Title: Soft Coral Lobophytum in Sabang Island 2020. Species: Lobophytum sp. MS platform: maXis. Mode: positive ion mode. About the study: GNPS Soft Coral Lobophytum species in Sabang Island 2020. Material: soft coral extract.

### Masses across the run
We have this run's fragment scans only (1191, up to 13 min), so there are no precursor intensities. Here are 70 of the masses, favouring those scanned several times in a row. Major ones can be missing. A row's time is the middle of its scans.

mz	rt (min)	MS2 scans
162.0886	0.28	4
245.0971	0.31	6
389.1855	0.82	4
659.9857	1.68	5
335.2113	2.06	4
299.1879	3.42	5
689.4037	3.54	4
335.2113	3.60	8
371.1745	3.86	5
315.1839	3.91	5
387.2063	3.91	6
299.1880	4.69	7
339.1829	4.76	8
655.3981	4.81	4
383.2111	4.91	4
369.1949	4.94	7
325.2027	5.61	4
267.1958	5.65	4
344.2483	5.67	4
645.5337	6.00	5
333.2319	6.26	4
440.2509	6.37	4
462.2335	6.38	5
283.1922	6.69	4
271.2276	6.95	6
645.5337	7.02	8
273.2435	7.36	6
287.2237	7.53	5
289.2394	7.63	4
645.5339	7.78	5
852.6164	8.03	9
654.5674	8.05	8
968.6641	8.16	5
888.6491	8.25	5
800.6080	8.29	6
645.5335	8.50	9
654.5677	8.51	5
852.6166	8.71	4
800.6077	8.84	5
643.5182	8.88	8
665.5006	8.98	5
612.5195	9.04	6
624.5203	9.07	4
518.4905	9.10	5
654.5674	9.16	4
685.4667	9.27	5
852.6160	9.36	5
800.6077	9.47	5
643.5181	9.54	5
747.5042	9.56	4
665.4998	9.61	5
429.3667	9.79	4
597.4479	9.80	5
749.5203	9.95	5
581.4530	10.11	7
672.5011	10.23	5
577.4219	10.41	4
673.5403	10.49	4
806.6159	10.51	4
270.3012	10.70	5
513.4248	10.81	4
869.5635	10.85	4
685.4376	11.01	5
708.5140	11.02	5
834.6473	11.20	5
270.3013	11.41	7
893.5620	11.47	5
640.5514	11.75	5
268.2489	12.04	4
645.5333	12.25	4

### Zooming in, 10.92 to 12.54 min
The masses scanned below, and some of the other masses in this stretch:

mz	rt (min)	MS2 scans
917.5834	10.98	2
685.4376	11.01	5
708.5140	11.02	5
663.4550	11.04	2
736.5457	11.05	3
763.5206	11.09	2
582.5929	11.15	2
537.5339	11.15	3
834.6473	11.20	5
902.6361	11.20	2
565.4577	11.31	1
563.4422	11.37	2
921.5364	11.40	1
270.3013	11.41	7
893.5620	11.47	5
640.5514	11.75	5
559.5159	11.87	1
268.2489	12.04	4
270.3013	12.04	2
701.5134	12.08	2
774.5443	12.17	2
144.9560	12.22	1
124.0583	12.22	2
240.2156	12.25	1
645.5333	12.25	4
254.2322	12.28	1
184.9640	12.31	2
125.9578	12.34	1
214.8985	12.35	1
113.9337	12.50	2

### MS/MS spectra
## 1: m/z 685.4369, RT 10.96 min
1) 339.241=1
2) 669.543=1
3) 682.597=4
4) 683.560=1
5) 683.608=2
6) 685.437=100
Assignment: The ion is C42H63NaO4P+. Another ion of the same compound would help confirm this.

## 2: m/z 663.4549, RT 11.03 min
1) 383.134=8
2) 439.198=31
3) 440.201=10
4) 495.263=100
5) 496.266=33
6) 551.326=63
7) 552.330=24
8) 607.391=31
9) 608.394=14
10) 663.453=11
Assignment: Best ion formula, uncertain: C42H64O4P+. The call may need more than this one scan.

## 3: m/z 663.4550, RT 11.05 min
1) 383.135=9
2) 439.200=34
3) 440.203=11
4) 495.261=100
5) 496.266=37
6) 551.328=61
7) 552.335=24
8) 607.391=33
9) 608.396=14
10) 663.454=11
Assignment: Best ion formula, uncertain: C42H64O4P+. The call may need more than this one scan.

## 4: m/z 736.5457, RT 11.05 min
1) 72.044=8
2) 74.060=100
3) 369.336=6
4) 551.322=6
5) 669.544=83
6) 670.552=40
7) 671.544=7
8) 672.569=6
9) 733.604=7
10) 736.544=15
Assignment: By mass alone: 74.060 C3H8NO+, 72.044 C3H6NO+.

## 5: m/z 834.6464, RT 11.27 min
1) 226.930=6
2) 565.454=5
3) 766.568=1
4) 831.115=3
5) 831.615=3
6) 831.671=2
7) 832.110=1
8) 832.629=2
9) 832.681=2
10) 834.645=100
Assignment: Best ion formula, uncertain: C47H89NNaO9+. Another ion of the same compound would help confirm this.

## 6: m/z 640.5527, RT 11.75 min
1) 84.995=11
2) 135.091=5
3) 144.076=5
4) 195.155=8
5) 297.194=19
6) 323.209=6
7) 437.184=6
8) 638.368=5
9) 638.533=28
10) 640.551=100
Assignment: By mass alone: 144.076 C5H10N3O2+.

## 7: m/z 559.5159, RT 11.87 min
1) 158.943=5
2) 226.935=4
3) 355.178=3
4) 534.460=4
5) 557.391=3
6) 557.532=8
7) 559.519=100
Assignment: Reads as inorganic or metal-containing ion. This scan alone may not settle the call.

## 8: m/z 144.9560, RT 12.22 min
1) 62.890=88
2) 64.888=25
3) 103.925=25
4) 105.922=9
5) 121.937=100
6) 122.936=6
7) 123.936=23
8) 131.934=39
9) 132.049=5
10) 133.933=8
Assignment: Reads as inorganic or metal-containing ion.

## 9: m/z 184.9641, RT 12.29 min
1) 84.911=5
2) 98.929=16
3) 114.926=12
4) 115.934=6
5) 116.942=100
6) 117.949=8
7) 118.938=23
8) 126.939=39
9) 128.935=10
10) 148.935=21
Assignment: Reads as inorganic or metal-containing ion.

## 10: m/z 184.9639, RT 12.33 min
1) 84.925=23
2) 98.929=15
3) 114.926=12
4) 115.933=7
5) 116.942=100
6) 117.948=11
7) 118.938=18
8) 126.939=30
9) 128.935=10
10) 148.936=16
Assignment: Reads as inorganic or metal-containing ion.

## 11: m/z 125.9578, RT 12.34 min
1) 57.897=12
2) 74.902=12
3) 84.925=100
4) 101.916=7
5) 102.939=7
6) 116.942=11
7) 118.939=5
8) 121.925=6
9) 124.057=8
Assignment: Reads as inorganic or metal-containing ion.

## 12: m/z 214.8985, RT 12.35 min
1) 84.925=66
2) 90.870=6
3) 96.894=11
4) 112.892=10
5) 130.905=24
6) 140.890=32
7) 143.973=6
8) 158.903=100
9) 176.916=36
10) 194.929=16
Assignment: Reads as inorganic or metal-containing ion.

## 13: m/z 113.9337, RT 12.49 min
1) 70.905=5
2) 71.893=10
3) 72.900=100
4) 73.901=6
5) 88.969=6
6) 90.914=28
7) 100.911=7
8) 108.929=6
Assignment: Reads as inorganic or metal-containing ion.

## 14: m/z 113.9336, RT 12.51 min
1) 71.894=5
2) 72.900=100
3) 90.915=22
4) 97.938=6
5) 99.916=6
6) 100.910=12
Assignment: Reads as inorganic or metal-containing ion.

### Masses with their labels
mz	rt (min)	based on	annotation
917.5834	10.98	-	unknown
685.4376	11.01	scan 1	probably C42H63NaO4P+
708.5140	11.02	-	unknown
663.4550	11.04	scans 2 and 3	tentatively C42H64O4P+
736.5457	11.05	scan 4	unknown
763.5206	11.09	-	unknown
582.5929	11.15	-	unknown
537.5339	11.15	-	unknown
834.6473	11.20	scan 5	tentatively C47H89NNaO9+
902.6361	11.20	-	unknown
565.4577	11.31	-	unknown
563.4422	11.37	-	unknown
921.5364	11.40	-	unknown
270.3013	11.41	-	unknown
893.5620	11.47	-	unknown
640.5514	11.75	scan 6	unknown
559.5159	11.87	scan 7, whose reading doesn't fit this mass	unknown
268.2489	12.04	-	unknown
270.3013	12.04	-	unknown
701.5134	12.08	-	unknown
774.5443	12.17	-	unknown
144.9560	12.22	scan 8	probably an inorganic or metal-containing ion
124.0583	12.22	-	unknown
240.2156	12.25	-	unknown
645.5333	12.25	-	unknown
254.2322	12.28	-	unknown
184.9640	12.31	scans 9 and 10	probably an inorganic or metal-containing ion
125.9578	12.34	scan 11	probably an inorganic or metal-containing ion
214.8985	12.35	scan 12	probably an inorganic or metal-containing ion
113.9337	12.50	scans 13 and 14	probably an inorganic or metal-containing ion